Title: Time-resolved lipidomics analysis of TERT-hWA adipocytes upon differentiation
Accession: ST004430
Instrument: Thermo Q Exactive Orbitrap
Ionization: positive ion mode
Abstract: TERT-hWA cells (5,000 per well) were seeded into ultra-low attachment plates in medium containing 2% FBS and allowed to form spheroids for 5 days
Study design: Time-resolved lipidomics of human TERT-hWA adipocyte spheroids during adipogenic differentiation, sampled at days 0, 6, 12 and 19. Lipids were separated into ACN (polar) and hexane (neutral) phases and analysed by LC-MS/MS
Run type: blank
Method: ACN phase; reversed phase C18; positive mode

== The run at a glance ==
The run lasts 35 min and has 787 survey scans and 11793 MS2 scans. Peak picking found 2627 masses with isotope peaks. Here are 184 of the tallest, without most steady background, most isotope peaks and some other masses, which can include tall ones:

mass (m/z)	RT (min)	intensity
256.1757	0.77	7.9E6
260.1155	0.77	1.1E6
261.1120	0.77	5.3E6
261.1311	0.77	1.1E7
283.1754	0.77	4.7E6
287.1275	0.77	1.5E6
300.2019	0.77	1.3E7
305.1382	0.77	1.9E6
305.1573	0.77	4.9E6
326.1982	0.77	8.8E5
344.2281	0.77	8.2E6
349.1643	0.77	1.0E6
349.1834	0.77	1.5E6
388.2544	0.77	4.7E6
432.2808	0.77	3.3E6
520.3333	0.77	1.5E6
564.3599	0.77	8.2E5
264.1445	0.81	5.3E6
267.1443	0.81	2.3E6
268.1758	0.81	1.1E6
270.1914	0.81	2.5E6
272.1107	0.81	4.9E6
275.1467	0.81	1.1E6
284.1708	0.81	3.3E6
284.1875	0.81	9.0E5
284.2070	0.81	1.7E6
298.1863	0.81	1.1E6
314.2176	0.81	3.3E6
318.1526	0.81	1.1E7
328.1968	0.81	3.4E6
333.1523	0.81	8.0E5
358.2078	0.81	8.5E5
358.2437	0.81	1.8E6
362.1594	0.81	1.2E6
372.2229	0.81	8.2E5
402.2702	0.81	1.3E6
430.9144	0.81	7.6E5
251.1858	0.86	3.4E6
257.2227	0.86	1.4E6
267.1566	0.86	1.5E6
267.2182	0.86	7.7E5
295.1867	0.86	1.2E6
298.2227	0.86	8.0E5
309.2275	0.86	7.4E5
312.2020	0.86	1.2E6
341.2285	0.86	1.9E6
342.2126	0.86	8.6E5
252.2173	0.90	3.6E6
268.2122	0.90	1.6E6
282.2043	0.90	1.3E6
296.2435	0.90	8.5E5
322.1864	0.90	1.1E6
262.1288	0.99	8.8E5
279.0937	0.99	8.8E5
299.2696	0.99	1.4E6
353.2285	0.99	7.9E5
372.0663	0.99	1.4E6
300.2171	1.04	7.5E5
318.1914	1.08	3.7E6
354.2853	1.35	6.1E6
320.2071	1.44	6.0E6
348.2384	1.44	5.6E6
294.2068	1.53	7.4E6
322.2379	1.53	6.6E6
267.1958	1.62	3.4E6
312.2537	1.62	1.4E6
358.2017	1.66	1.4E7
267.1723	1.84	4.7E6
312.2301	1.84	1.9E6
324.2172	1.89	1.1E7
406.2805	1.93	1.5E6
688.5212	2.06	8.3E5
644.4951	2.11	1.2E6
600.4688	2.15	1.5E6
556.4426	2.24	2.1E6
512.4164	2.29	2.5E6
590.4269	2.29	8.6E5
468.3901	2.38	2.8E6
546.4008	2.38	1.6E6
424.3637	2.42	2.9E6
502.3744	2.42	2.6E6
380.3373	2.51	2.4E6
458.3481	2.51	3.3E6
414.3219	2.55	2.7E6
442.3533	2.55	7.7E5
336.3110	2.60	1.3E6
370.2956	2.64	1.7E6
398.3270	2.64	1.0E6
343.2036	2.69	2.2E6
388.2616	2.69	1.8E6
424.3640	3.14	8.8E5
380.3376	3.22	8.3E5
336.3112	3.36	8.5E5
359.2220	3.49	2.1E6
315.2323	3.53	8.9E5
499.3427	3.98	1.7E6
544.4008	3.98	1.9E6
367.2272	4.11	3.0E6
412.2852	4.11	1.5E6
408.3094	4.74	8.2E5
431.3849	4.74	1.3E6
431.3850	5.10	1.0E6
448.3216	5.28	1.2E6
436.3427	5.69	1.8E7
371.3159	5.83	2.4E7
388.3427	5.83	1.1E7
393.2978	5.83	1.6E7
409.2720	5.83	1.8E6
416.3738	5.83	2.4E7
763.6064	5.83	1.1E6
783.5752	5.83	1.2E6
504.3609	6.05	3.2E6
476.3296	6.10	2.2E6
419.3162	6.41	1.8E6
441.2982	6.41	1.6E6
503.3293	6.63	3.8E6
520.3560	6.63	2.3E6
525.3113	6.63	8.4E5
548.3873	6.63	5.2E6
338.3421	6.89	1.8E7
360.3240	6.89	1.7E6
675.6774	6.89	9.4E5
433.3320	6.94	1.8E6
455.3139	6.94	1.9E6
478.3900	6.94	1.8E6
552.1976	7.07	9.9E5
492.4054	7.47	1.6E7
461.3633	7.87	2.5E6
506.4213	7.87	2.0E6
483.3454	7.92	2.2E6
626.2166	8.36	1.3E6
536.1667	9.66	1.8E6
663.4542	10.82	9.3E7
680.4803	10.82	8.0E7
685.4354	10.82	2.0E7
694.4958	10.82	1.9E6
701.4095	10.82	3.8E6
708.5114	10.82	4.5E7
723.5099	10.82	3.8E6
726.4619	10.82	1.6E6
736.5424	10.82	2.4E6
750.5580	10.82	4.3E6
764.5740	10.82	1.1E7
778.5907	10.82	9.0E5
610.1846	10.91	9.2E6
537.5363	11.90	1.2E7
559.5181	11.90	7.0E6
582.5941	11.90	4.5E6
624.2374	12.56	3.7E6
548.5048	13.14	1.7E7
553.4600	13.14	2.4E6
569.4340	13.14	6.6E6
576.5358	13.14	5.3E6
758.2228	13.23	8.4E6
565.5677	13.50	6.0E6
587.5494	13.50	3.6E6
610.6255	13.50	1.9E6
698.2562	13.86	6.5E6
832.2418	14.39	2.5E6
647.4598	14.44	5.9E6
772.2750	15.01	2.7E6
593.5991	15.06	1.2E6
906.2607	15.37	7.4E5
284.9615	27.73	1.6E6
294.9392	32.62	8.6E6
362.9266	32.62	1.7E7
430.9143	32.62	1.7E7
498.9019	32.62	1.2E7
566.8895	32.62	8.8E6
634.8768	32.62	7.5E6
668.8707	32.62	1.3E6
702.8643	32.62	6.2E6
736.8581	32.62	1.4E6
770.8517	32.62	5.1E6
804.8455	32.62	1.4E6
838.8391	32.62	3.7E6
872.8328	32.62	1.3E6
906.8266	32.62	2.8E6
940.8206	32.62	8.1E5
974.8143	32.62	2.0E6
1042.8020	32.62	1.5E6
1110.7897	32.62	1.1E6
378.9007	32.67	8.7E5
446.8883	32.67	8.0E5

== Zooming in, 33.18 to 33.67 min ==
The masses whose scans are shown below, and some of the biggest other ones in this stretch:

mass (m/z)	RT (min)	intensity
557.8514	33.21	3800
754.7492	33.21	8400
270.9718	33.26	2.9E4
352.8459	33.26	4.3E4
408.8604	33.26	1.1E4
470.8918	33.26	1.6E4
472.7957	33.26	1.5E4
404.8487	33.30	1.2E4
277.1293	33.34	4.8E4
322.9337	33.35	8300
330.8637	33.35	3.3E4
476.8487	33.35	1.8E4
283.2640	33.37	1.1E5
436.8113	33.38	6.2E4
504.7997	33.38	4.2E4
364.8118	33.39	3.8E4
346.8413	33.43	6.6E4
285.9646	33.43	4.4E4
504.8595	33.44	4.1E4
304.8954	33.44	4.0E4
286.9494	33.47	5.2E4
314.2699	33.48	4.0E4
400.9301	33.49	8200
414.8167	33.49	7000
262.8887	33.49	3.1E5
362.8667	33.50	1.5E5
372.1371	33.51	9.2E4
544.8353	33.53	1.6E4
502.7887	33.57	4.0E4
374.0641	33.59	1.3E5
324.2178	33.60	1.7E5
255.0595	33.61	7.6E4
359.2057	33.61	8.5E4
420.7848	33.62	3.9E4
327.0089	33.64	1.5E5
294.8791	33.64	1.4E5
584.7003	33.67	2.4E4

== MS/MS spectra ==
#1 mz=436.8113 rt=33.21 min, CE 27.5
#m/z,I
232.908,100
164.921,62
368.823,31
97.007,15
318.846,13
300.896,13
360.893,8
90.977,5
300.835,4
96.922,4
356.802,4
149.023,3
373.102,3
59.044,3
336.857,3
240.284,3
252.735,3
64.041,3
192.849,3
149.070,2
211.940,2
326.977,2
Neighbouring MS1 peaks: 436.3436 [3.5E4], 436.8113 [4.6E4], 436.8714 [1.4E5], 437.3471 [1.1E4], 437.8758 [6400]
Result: Likely inorganic or metal-containing ion. The spectrum may be mixed.

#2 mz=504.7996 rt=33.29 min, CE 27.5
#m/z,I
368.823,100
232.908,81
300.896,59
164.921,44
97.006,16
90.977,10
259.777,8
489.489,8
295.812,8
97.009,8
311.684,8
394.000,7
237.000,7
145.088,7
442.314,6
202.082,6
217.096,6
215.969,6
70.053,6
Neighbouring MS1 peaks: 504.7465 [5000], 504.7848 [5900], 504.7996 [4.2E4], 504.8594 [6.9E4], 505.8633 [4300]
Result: Likely inorganic or metal-containing ion. The spectrum may be mixed.

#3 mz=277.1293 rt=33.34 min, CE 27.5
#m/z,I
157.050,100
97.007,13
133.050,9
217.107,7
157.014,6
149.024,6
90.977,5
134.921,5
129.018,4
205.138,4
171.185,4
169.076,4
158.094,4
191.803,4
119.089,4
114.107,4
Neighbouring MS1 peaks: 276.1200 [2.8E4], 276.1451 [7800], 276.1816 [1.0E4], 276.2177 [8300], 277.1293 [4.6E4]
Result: Likely Triethyl citrate, CCOC(=O)CC(O)(CC(=O)OCC)C(=O)OCC (C12H20O7, [M+H]+). Likely class: Carboxylic acids and derivatives.
Ranked candidates for C12H20O7 [M+H]+:
- Triethyl citrate, CCOC(=O)CC(O)(CC(=O)OCC)C(=O)OCC (84%)
- other (16%)
Peak formulas, by exact mass:
- 129.018: C5H5O4+
- 133.050: C5H9O4+
- 149.024: C8H5O3+
- 157.050: C7H9O4+
- 217.107: C10H17O5+

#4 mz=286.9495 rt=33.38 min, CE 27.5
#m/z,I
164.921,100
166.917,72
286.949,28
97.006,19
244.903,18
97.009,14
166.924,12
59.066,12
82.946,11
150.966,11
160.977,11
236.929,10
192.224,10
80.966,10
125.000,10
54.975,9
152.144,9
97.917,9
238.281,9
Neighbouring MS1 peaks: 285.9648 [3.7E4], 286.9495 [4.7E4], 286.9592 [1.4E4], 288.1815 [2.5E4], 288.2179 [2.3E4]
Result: Likely inorganic or metal-containing ion. The spectrum may be mixed.

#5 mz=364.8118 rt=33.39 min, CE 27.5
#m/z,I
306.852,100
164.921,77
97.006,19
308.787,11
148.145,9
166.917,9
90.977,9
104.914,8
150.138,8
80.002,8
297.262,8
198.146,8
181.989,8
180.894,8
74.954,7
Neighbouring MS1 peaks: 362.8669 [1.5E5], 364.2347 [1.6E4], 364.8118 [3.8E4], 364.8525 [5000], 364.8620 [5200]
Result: Likely inorganic or metal-containing ion.

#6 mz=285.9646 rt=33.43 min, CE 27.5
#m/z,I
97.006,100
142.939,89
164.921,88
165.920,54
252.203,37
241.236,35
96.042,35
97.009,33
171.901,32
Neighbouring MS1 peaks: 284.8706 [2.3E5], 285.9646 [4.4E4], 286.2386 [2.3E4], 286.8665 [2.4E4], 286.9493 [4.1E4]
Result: Likely inorganic or metal-containing ion. The spectrum may be mixed.

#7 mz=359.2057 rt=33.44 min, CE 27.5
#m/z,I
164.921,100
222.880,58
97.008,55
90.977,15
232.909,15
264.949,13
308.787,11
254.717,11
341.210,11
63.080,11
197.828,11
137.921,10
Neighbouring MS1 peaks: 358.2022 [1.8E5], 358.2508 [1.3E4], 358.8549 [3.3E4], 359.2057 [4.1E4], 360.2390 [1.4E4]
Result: Tentative composition C21H28NO4+. What was isolated is the M+1 isotope of that ion. The spectrum may be mixed.

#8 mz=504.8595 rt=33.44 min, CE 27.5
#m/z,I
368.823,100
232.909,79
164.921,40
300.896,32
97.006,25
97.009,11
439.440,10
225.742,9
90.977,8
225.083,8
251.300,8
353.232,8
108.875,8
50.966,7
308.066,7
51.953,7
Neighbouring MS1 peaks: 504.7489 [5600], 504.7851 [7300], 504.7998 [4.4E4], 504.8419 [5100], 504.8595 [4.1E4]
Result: Likely inorganic or metal-containing ion. A better scan would help confirm this. The spectrum may be mixed.

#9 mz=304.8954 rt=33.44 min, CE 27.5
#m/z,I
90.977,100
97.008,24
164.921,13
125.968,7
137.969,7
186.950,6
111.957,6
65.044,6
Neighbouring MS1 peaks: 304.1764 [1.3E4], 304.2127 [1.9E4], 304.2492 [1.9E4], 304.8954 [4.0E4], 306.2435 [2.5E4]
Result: Likely inorganic or metal-containing ion. A better scan would help confirm this.

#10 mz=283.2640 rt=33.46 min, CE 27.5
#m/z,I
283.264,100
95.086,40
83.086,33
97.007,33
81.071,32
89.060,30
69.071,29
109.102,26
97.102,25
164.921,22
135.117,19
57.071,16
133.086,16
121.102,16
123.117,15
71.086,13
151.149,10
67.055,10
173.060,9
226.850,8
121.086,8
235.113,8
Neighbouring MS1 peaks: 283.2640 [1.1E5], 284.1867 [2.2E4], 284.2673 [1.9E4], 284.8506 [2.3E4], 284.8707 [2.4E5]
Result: Ion C18H35O2+, likely [M+H]+ of C18H34O2; structure open.
Peak formulas, by exact mass:
- 57.071: C4H9+
- 67.055: C5H7+
- 69.071: C5H9+
- 71.086: C5H11+
- 81.071: C6H9+
- 83.086: C6H11+
- 95.086: C7H11+
- 97.102: C7H13+
- 109.102: C8H13+
- 121.102: C9H13+
- 123.117: C9H15+
- 135.117: C10H15+
- 151.149: C11H19+
- 283.264: C18H35O2+ (precursor)

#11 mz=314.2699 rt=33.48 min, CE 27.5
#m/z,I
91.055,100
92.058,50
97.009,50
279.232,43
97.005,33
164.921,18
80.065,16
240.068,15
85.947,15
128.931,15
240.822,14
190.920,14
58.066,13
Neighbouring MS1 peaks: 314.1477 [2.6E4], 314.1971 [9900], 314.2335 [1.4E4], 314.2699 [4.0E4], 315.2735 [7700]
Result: Tentative composition C18H36NO3+. A better scan would help confirm this. Much of the strong signal is not assigned to this ion. The spectrum may be mixed.

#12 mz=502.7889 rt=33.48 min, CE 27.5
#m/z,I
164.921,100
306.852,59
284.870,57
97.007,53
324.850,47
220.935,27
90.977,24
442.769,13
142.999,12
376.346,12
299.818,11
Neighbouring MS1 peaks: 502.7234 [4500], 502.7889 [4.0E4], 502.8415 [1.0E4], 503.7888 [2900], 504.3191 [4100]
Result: Likely inorganic or metal-containing ion.

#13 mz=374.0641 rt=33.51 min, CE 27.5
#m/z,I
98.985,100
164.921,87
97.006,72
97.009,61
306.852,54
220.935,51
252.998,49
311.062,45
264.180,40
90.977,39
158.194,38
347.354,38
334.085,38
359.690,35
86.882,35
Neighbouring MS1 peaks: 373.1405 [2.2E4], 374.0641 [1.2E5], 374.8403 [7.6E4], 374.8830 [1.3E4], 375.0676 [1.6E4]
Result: Likely inorganic or metal-containing ion. A better scan would help confirm this.

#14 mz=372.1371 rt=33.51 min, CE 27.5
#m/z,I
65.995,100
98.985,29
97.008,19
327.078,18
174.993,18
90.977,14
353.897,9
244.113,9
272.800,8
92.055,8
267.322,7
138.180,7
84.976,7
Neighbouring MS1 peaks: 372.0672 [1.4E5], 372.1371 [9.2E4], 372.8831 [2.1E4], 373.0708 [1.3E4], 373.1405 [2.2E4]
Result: Formula candidates: C20H23NO4P+, score 0.09. The spectrum may be mixed.

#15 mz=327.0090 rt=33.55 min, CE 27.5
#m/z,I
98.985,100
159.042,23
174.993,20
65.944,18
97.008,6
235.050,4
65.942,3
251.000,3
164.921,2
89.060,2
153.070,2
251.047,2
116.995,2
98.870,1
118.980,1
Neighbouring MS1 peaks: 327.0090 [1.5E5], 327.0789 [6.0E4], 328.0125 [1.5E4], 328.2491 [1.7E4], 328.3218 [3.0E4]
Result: Tentative composition C9H19Cl3O4P+.

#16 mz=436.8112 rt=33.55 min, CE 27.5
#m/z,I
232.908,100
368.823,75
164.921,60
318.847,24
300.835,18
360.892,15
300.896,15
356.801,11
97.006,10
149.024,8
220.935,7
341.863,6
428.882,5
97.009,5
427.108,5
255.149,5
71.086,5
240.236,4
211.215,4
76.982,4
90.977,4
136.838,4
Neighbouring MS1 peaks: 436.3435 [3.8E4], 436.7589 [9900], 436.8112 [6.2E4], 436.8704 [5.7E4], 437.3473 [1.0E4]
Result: Likely inorganic or metal-containing ion. The spectrum may be mixed.

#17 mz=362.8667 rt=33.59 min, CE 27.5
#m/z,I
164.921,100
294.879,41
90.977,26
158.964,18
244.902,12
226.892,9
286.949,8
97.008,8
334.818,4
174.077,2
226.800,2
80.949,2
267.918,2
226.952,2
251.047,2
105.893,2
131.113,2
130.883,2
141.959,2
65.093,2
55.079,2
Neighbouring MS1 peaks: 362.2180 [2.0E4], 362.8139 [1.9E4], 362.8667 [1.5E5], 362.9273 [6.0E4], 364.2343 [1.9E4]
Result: Likely inorganic or metal-containing ion.

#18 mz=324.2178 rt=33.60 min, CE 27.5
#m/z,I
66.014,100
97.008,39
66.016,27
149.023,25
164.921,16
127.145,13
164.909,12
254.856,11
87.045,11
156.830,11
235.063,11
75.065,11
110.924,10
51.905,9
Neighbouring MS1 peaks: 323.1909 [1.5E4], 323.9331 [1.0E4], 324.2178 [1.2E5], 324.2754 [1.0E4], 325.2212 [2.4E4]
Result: The ion is C18H30NO4+. A better scan would help confirm this. Much of the strong signal is not assigned to this ion.

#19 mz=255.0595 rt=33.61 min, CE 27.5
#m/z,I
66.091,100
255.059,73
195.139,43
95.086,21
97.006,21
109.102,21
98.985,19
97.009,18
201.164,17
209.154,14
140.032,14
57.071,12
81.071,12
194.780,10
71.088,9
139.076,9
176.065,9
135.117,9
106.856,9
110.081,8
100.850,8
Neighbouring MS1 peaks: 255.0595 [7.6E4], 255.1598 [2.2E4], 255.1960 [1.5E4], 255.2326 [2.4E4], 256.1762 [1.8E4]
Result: Not annotated. The spectrum may be mixed.

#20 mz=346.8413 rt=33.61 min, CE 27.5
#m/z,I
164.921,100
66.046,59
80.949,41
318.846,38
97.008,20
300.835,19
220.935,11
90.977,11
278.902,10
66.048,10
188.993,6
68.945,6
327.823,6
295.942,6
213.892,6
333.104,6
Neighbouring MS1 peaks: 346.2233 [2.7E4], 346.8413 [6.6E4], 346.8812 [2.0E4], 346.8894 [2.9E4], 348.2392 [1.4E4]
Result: Likely inorganic or metal-containing ion.

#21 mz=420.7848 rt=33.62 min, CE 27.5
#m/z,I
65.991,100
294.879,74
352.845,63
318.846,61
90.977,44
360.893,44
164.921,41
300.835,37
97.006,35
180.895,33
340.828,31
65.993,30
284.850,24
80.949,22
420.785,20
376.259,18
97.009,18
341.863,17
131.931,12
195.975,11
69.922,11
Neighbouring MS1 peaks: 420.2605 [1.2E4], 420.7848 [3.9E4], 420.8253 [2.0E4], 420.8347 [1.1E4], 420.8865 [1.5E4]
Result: Likely inorganic or metal-containing ion. The spectrum may be mixed.

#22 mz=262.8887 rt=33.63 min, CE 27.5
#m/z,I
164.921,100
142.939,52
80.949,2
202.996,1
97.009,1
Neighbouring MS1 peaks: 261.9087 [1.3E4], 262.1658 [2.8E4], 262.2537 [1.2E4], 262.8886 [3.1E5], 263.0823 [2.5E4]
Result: Likely inorganic or metal-containing ion.

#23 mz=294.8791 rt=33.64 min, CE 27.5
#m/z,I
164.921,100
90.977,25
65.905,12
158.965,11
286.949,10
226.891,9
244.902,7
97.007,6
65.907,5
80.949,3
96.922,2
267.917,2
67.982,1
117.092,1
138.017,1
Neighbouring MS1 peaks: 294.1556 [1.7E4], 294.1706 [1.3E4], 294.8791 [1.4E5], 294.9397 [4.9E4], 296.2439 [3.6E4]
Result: Likely inorganic or metal-containing ion.

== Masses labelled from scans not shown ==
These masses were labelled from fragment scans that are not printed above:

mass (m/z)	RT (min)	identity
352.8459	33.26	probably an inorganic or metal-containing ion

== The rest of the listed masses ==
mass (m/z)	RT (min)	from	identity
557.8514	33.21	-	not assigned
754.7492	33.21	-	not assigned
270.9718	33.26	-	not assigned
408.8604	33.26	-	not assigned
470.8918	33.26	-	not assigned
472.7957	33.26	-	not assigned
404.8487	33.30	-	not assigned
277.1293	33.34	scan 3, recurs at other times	likely Triethyl citrate, C12H20O7 [M+H]+, usually a lab contaminant (perhaps background, or a peak's tail)
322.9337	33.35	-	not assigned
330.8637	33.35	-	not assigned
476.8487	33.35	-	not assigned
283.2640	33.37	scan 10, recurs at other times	probably C18H34O2 [M+H]+ (perhaps background, or a peak's tail)
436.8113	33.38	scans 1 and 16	probably an inorganic or metal-containing ion
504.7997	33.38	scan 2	probably an inorganic or metal-containing ion
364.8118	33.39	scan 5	probably an inorganic or metal-containing ion
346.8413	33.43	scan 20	probably an inorganic or metal-containing ion
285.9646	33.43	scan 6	probably an inorganic or metal-containing ion
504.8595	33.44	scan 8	probably an inorganic or metal-containing ion
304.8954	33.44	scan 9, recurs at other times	probably an inorganic or metal-containing ion (perhaps background, or a peak's tail)
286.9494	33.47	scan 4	probably an inorganic or metal-containing ion
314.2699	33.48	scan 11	tentatively C18H36NO3+ (the spectrum may be mixed)
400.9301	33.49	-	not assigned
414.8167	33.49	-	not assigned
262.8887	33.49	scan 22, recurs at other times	probably an inorganic or metal-containing ion (perhaps background, or a peak's tail)
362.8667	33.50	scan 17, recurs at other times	probably an inorganic or metal-containing ion (perhaps background, or a peak's tail)
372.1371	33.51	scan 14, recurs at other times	not assigned (perhaps background, or a peak's tail)
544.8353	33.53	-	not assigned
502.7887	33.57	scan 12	probably an inorganic or metal-containing ion
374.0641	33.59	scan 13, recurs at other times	probably an inorganic or metal-containing ion (perhaps background, or a peak's tail)
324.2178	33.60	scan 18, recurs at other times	probably C18H30NO4+ (the spectrum may be mixed) (perhaps background, or a peak's tail)
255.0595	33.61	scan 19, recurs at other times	not assigned (perhaps background, or a peak's tail)
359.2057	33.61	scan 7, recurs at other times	perhaps an isotope peak of C21H28NO4+ (perhaps background, or a peak's tail)
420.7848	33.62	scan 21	probably an inorganic or metal-containing ion
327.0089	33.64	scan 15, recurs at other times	tentatively C9H19Cl3O4P+ (perhaps background, or a peak's tail)
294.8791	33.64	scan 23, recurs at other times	probably an inorganic or metal-containing ion (perhaps background, or a peak's tail)
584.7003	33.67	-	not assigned